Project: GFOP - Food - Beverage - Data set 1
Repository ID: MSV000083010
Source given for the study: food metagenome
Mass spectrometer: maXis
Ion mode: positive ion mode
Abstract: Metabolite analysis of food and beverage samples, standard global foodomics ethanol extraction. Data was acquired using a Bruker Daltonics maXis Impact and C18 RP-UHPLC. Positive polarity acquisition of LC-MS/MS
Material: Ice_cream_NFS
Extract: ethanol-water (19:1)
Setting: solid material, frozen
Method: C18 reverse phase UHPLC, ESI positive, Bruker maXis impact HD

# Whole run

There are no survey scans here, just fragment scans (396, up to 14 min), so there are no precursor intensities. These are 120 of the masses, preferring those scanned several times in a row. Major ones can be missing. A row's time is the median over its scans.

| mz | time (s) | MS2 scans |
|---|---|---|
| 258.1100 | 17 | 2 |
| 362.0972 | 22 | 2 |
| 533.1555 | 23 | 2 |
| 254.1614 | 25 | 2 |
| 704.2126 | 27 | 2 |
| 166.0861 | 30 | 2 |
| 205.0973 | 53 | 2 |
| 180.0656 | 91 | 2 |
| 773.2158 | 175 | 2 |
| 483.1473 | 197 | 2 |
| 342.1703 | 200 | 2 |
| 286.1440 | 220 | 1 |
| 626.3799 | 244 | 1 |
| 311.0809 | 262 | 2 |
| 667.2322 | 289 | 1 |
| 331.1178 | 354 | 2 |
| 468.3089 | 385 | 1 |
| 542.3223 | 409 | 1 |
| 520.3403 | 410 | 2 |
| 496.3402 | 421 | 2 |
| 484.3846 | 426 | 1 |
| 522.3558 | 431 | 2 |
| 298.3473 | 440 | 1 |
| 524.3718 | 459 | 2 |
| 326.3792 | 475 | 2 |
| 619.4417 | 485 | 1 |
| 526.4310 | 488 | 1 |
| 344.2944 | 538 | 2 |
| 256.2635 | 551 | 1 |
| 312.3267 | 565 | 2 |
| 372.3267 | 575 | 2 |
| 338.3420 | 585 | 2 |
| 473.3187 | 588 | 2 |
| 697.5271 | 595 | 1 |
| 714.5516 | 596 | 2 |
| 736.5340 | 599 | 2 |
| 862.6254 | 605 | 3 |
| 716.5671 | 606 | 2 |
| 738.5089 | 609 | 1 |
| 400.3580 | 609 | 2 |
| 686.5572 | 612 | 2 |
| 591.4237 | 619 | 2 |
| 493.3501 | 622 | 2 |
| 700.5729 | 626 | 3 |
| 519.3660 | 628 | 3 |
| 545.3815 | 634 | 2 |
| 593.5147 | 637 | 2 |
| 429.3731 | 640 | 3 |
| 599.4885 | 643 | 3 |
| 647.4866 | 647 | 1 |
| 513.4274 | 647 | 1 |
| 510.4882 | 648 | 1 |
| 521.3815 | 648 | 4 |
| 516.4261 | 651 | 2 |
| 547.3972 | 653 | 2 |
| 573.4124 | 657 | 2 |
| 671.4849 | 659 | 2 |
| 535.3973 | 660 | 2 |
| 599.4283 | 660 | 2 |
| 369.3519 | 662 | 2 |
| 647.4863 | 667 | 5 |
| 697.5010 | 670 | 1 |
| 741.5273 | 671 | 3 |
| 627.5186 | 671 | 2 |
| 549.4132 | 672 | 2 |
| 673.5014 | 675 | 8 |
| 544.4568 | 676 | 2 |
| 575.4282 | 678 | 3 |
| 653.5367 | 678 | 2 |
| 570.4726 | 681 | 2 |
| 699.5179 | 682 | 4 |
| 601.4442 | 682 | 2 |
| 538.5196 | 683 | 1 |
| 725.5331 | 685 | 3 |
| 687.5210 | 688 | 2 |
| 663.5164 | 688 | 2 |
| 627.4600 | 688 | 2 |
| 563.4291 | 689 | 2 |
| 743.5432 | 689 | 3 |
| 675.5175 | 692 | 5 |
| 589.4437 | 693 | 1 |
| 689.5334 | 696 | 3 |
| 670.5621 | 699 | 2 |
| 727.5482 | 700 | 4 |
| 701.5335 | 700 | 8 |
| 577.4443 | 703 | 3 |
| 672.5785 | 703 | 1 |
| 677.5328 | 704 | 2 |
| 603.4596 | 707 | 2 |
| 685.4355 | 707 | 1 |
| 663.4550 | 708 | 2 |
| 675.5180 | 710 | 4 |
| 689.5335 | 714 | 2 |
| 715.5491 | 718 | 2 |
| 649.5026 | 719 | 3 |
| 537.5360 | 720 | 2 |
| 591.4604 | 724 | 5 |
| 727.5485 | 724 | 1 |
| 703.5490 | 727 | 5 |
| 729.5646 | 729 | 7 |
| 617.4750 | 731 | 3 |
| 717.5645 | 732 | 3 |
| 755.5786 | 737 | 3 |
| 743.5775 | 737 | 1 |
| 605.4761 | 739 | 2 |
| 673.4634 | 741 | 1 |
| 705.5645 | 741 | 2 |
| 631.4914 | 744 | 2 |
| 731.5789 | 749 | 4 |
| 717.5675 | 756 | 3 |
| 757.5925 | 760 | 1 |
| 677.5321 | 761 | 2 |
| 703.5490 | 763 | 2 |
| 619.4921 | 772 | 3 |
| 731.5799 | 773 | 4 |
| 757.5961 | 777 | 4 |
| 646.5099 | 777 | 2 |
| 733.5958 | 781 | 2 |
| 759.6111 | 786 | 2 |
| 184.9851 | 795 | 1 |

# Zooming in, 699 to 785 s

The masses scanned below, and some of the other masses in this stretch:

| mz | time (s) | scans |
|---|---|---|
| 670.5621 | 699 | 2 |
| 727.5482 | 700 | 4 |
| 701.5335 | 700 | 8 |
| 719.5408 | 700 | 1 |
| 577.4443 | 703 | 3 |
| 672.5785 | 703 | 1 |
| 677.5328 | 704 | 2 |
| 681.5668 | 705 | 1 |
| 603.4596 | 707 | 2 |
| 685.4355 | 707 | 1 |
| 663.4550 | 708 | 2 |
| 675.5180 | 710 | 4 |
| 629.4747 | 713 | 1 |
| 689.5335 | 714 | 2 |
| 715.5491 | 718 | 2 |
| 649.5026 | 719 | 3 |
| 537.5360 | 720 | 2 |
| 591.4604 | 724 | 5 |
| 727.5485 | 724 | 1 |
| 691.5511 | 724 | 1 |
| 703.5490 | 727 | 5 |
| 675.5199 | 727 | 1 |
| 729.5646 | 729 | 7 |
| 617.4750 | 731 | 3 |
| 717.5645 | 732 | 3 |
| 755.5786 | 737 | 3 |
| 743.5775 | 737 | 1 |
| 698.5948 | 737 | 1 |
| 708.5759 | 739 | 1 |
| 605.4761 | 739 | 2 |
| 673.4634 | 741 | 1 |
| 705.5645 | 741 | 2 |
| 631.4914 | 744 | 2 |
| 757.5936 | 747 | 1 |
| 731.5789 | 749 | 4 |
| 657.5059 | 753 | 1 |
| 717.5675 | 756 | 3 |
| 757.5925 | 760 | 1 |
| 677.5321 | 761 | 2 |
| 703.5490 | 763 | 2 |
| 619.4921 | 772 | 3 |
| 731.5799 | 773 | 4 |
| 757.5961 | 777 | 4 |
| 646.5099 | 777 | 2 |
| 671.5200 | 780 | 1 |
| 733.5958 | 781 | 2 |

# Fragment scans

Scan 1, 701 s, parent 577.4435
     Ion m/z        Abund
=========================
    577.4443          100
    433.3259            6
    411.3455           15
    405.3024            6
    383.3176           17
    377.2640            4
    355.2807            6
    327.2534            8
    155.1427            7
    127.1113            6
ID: The ion is C33H62NaO6+. This scan alone may not settle the call.
Assigned peaks:
  577.4443 C33H62NaO6+ (precursor)
  355.2807 C19H40NaO4+
  327.2534 C19H35O4+
  155.1427 C10H19O+
  127.1113 C8H15O+

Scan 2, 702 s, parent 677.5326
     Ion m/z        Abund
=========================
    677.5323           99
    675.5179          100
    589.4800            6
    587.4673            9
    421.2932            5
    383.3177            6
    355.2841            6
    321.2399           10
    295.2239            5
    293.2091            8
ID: Best ion formula, uncertain: C39H74NaO7+.

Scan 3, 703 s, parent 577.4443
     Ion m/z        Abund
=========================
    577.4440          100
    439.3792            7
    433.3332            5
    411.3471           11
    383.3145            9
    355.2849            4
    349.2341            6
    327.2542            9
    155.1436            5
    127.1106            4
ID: Best ion formula, uncertain: C33H62NaO6+.
Assigned peaks:
  577.4440 C33H62NaO6+ (precursor)
  439.3792 C27H51O4+ (C6H11NaO2 lost)
  411.3471 C25H47O4+ (C8H15NaO2 lost)
  355.2849 C21H39O4+
  349.2341 C19H34NaO4+
  155.1436 C10H19O+

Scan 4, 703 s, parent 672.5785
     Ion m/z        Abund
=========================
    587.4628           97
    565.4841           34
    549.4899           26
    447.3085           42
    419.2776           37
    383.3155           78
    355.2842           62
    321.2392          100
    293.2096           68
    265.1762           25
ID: Best ion formula, uncertain: C39H78NO7+. Another ion of the same compound would help confirm this. Much of the strong signal is not assigned to this ion.

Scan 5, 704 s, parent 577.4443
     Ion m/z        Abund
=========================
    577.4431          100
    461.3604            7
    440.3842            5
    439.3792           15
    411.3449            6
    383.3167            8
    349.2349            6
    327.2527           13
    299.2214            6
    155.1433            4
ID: Best ion formula, uncertain: C33H62NaO6+.
Assigned peaks:
  577.4431 C33H62NaO6+ (precursor)
  461.3604 C27H50NaO4+ (C6H12O2 lost)
  439.3792 C27H51O4+ (C6H11NaO2 lost)
  383.3167 C23H43O4+ (C10H19NaO2 lost)
  349.2349 C19H34NaO4+
  327.2527 C19H35O4+
  299.2214 C17H31O4+
  155.1433 C10H19O+

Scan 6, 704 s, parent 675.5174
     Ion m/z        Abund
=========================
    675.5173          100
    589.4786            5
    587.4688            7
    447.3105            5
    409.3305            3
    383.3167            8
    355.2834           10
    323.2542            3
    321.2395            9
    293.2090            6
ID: Best ion formula, uncertain: C39H72NaO7+.
Assigned peaks:
  675.5173 C39H72NaO7+ (precursor)
  589.4786 C35H66NaO5+ (C4H6O2 lost)
  587.4688 C37H63O5+
  409.3305 C25H45O4+
  383.3167 C23H43O4+
  355.2834 C21H39O4+
  323.2542 C18H36NaO3+
  321.2395 C18H34NaO3+
  293.2090 C16H30NaO3+

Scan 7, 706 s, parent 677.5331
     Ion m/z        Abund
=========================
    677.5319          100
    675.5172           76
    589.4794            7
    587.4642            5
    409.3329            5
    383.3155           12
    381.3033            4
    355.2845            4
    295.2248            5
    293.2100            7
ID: Best ion formula, uncertain: C39H74NaO7+.

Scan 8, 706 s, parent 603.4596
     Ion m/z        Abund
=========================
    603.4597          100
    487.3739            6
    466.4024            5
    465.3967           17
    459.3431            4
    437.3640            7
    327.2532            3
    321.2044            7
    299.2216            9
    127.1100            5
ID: The ion is C35H64NaO6+. Likely class: Glycerolipids.
Assigned peaks:
  603.4597 C35H64NaO6+ (precursor)
  487.3739 C29H52NaO4+ (C6H12O2 lost)
  459.3431 C27H48NaO4+ (C8H16O2 lost)
  437.3640 C27H49O4+ (C8H15NaO2 lost)
  327.2532 C19H35O4+
  299.2216 C17H31O4+

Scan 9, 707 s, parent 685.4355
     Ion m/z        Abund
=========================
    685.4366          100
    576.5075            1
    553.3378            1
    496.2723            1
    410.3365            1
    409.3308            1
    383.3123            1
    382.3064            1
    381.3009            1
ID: Best ion formula, uncertain: C42H63NaO4P+. Another ion of the same compound would help confirm this.

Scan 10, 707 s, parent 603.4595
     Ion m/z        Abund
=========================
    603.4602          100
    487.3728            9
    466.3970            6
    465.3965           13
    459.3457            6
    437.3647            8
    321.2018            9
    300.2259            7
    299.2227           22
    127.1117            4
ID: Best ion formula, uncertain: C35H64NaO6+. This scan alone may not settle the call.

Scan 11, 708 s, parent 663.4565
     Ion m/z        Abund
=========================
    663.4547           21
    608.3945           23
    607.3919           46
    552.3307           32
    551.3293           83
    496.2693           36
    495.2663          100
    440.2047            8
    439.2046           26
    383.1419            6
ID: Neutral formula C42H63O4P ([M+H]+); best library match Tris(2,4-di-tert-butylphenyl)phosphate, SMILES CC(C)(C)c1ccc(OP(=O)(Oc2ccc(C(C)(C)C)cc2C(C)(C)C)Oc2ccc(C(C)(C)C)cc2C(C)(C)C)c(C(C)(C)C)c1.
Assigned peaks:
  663.4547 C42H64O4P+ (precursor)
  607.3919 C38H56O4P+ (C4H8 lost)
  551.3293 C34H48O4P+ (C8H16 lost)
  495.2663 C30H40O4P+ (C12H24 lost)
  439.2046 C26H32O4P+
  383.1419 C22H24O4P+

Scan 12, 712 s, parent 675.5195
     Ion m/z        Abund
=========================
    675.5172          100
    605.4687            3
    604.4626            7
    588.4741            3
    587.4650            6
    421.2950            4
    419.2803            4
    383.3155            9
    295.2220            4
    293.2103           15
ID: Best ion formula, uncertain: C39H72NaO7+.
Assigned peaks:
  675.5172 C39H72NaO7+ (precursor)
  421.2950 C25H41O5+
  383.3155 C23H43O4+
  293.2103 C18H29O3+

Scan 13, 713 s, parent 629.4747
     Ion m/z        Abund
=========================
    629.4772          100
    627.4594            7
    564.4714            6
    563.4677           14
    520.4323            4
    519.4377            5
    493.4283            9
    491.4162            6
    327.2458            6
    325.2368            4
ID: Best ion formula, uncertain: C37H66NaO6+. This scan alone may not settle the call.

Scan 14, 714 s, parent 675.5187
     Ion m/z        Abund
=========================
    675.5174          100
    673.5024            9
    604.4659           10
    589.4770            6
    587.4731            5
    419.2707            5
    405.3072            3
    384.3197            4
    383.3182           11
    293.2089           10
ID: Best ion formula, uncertain: C39H72NaO7+. This scan alone may not settle the call.

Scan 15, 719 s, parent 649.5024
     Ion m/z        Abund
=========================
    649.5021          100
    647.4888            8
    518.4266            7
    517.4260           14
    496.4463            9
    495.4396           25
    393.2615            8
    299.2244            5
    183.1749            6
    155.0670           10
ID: Best ion formula, uncertain: C37H70NaO7+.
Assigned peaks:
  649.5021 C37H70NaO7+ (precursor)
  393.2615 C21H38NaO5+
  183.1749 C12H23O+
  155.0670 C6H12NaO3+

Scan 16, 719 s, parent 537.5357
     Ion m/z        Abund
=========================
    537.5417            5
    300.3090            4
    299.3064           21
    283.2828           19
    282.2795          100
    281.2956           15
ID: [M+H]+ of C34H68N2O2; a weak lead is N-[2-(hexadecanoylamino)ethyl]hexadecanamide, CCCCCCCCCCCCCCCC(=O)NCCNC(=O)CCCCCCCCCCCCCCC or something close to it.
Assigned peaks:
  299.3064 C18H39N2O+
  282.2795 C18H36NO+
  281.2956 C18H37N2+

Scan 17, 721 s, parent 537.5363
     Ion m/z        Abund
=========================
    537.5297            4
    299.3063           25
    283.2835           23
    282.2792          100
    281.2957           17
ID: [M+H]+ of C34H68N2O2; a weak lead is N-[2-(hexadecanoylamino)ethyl]hexadecanamide, CCCCCCCCCCCCCCCC(=O)NCCNC(=O)CCCCCCCCCCCCCCC or something close to it.
Assigned peaks:
  537.5297 C34H69N2O2+ (precursor)
  299.3063 C18H39N2O+
  282.2792 C18H36NO+
  281.2957 C18H37N2+

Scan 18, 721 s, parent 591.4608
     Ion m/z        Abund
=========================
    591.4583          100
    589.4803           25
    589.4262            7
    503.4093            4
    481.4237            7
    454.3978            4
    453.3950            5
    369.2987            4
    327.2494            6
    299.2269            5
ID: Best ion formula, uncertain: C34H64NaO6+.

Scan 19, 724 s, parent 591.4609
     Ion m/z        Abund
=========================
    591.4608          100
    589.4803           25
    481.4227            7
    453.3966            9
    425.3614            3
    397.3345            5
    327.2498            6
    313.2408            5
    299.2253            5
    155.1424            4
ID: The ion is C34H64NaO6+.

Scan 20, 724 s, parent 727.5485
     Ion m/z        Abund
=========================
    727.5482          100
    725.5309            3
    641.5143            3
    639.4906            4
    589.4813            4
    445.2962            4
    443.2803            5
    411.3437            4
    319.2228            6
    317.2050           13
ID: Best ion formula, uncertain: C43H76NaO7+. This scan alone may not settle the call.

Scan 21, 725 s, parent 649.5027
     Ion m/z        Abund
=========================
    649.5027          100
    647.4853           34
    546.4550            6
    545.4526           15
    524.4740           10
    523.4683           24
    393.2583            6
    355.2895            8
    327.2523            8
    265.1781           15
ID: Best ion formula, uncertain: C37H70NaO7+. This scan alone may not settle the call.

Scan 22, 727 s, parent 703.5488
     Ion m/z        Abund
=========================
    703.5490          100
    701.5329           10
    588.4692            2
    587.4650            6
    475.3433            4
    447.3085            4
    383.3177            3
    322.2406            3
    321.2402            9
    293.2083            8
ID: Best ion formula, uncertain: C41H76NaO7+.

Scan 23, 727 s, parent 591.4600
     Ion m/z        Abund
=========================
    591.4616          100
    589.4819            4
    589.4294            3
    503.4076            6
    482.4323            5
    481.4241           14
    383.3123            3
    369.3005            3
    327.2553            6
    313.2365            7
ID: Best ion formula, uncertain: C34H64NaO6+.
Assigned peaks:
  591.4616 C34H64NaO6+ (precursor)
  383.3123 C21H44NaO4+
  369.3005 C22H41O4+
  313.2365 C18H33O4+

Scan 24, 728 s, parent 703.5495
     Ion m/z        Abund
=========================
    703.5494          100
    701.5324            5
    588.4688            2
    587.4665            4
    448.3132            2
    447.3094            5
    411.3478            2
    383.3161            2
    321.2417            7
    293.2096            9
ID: Best ion formula, uncertain: C41H76NaO7+.
Assigned peaks:
  703.5494 C41H76NaO7+ (precursor)
  587.4665 C35H64NaO5+ (C6H12O2 lost)
  447.3094 C25H44NaO5+
  411.3478 C25H47O4+
  383.3161 C23H43O4+
  321.2417 C20H33O3+
  293.2096 C16H30NaO3+

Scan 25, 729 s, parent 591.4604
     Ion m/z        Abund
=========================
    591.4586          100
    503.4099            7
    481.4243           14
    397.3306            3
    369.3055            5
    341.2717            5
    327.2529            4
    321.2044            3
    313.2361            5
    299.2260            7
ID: Best ion formula, uncertain: C34H64NaO6+.
Assigned peaks:
  591.4586 C34H64NaO6+ (precursor)
  503.4099 C32H55O4+
  397.3306 C24H45O4+ (C10H19NaO2 lost)
  327.2529 C19H35O4+
  321.2044 C17H30NaO4+
  313.2361 C18H33O4+

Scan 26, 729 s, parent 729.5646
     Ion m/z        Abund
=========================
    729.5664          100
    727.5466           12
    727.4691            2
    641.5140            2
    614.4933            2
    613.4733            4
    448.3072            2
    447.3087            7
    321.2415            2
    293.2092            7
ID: Best ion formula, uncertain: C43H78NaO7+.

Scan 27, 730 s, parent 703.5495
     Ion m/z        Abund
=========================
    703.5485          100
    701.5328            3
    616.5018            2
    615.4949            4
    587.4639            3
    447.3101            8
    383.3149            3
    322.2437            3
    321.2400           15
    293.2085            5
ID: Best ion formula, uncertain: C41H76NaO7+.
Assigned peaks:
  703.5485 C41H76NaO7+ (precursor)
  615.4949 C37H68NaO5+ (C4H8O2 lost)
  587.4639 C35H64NaO5+ (C6H12O2 lost)
  383.3149 C23H43O4+
  321.2400 C18H34NaO3+
  293.2085 C16H30NaO3+

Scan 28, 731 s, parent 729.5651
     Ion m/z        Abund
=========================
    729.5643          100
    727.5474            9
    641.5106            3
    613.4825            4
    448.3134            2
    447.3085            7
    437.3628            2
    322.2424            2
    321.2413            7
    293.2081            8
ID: Best ion formula, uncertain: C43H78NaO7+.
Assigned peaks:
  729.5643 C43H78NaO7+ (precursor)
  641.5106 C39H70NaO5+ (C4H8O2 lost)
  437.3628 C27H49O4+
  321.2413 C20H33O3+
  293.2081 C16H30NaO3+

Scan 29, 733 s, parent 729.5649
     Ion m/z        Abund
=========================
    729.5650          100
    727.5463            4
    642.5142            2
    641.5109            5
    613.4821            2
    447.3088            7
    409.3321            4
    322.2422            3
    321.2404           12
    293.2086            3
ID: Best ion formula, uncertain: C43H78NaO7+.
Assigned peaks:
  729.5650 C43H78NaO7+ (precursor)
  613.4821 C37H66NaO5+ (C6H12O2 lost)
  409.3321 C25H45O4+
  321.2404 C18H34NaO3+
  293.2086 C16H30NaO3+

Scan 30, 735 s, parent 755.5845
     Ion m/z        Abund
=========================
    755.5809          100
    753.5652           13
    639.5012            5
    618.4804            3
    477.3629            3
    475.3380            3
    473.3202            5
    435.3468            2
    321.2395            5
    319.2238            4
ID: Best ion formula, uncertain: C45H80NaO7+.

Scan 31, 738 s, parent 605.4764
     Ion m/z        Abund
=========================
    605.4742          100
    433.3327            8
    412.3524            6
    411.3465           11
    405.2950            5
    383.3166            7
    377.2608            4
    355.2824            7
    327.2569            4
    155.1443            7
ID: The ion is C35H66NaO6+. This scan alone may not settle the call.

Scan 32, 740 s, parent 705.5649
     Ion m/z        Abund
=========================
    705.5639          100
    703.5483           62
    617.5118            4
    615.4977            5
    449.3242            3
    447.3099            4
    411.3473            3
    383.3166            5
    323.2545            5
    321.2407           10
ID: Best ion formula, uncertain: C41H78NaO7+. This scan alone may not settle the call.

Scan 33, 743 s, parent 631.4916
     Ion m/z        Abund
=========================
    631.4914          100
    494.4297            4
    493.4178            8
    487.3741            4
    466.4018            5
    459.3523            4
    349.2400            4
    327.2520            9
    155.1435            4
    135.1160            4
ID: Best ion formula, uncertain: C37H68NaO6+.
Assigned peaks:
  631.4914 C37H68NaO6+ (precursor)
  487.3741 C29H52NaO4+ (C8H16O2 lost)
  327.2520 C19H35O4+
  155.1435 C10H19O+
  135.1160 C10H15+

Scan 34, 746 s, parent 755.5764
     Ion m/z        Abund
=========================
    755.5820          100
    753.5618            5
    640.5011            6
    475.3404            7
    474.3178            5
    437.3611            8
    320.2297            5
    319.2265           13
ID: Best ion formula, uncertain: C45H80NaO7+.
Assigned peaks:
  755.5820 C45H80NaO7+ (precursor)
  640.5011 C39H69NaO5+•
  319.2265 C20H31O3+

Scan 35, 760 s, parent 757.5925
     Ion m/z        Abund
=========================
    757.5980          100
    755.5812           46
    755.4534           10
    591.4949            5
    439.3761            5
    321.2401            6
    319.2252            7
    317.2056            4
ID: Best ion formula, uncertain: C45H82NaO7+. This scan alone may not settle the call.

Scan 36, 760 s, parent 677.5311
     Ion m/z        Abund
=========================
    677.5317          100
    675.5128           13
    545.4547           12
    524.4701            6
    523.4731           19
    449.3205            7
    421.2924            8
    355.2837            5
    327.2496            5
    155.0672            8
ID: Best ion formula, uncertain: C39H74NaO7+.
Assigned peaks:
  677.5317 C39H74NaO7+ (precursor)
  545.4547 C33H62NaO4+ (C6H12O3 lost)
  523.4731 C33H63O4+ (C6H11NaO3 lost)
  421.2924 C23H42NaO5+
  355.2837 C21H39O4+
  327.2496 C17H36NaO4+
  155.0672 C6H12NaO3+

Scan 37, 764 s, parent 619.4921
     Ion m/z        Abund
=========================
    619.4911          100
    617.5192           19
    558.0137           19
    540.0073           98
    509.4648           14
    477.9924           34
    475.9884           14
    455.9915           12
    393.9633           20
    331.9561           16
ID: The ion is C36H68NaO6+. This scan alone may not settle the call. Much of the strong signal is not assigned to this ion.

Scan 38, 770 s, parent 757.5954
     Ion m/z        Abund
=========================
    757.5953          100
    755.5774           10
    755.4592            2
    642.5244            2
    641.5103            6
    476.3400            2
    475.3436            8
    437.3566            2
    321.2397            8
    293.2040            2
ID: The ion is C45H82NaO7+.

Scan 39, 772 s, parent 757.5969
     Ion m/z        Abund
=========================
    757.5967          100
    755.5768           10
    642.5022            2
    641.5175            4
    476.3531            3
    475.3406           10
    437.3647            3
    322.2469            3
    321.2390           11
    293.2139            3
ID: Best ion formula, uncertain: C45H82NaO7+.

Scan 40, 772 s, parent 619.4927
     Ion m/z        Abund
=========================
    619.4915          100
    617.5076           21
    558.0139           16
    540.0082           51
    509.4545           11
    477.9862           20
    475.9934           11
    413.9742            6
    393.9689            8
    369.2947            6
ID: The ion is C36H68NaO6+. Much of the strong signal is not assigned to this ion.

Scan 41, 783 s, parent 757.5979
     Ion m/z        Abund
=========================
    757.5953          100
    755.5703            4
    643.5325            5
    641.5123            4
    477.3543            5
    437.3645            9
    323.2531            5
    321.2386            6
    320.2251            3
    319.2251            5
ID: Best ion formula, uncertain: C45H82NaO7+. This scan alone may not settle the call.

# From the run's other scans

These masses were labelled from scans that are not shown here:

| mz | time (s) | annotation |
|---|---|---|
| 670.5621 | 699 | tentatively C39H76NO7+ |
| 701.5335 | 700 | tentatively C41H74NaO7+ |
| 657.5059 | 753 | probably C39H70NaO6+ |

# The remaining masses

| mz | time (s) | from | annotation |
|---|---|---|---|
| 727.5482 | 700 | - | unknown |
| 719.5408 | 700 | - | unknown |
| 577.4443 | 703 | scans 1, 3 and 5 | probably C33H62NaO6+ |
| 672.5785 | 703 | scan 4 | tentatively C39H78NO7+ (the spectrum may be mixed) |
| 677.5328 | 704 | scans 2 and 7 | tentatively C39H74NaO7+ |
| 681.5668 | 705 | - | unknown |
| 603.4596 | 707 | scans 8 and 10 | C35H64NaO6+ |
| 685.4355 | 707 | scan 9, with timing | probably [M+Na]+ of the molecule that gives 663.4550 (putatively Tris(2,4-di-tert-butylphenyl)phosphate), usually a lab contaminant |
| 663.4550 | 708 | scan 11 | putatively Tris(2,4-di-tert-butylphenyl)phosphate, C42H63O4P [M+H]+, usually a lab contaminant |
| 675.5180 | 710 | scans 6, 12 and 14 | tentatively C39H72NaO7+ |
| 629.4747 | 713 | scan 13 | tentatively C37H66NaO6+ |
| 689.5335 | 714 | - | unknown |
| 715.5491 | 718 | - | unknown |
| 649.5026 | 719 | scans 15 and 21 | tentatively C37H70NaO7+ |
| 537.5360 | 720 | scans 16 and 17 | tentatively N-[2-(hexadecanoylamino)ethyl]hexadecanamide or an isomer, C34H68N2O2 [M+H]+, usually a lab contaminant |
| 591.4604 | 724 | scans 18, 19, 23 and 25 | tentatively C34H64NaO6+ |
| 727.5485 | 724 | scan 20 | tentatively C43H76NaO7+ |
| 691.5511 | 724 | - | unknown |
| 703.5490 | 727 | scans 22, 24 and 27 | tentatively C41H76NaO7+ |
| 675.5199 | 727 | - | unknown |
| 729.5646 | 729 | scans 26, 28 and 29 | tentatively C43H78NaO7+ |
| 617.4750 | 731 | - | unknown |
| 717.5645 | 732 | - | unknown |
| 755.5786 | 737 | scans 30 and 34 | tentatively C45H80NaO7+ |
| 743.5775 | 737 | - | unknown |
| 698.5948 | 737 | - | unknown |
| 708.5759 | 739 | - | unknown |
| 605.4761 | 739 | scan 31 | probably C35H66NaO6+ |
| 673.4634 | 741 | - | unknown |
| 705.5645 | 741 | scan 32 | tentatively C41H78NaO7+ |
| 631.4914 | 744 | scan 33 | tentatively C37H68NaO6+ |
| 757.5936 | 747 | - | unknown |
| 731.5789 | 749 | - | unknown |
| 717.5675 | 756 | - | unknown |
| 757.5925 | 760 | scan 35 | tentatively C45H82NaO7+ |
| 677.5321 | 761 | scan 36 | tentatively C39H74NaO7+ |
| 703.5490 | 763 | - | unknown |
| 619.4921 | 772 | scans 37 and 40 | probably C36H68NaO6+ (the spectrum may be mixed) |
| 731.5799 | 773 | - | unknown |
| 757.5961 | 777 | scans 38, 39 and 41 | probably C45H82NaO7+ |
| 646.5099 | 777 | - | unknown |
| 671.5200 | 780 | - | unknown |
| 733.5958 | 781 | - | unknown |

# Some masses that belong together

- At 708 s, 2 masses probably come from one molecule, putatively Tris(2,4-di-tert-butylphenyl)phosphate (C42H63O4P), usually a lab contaminant: 663.4550 [M+H]+ and 685.4355 [M+Na]+.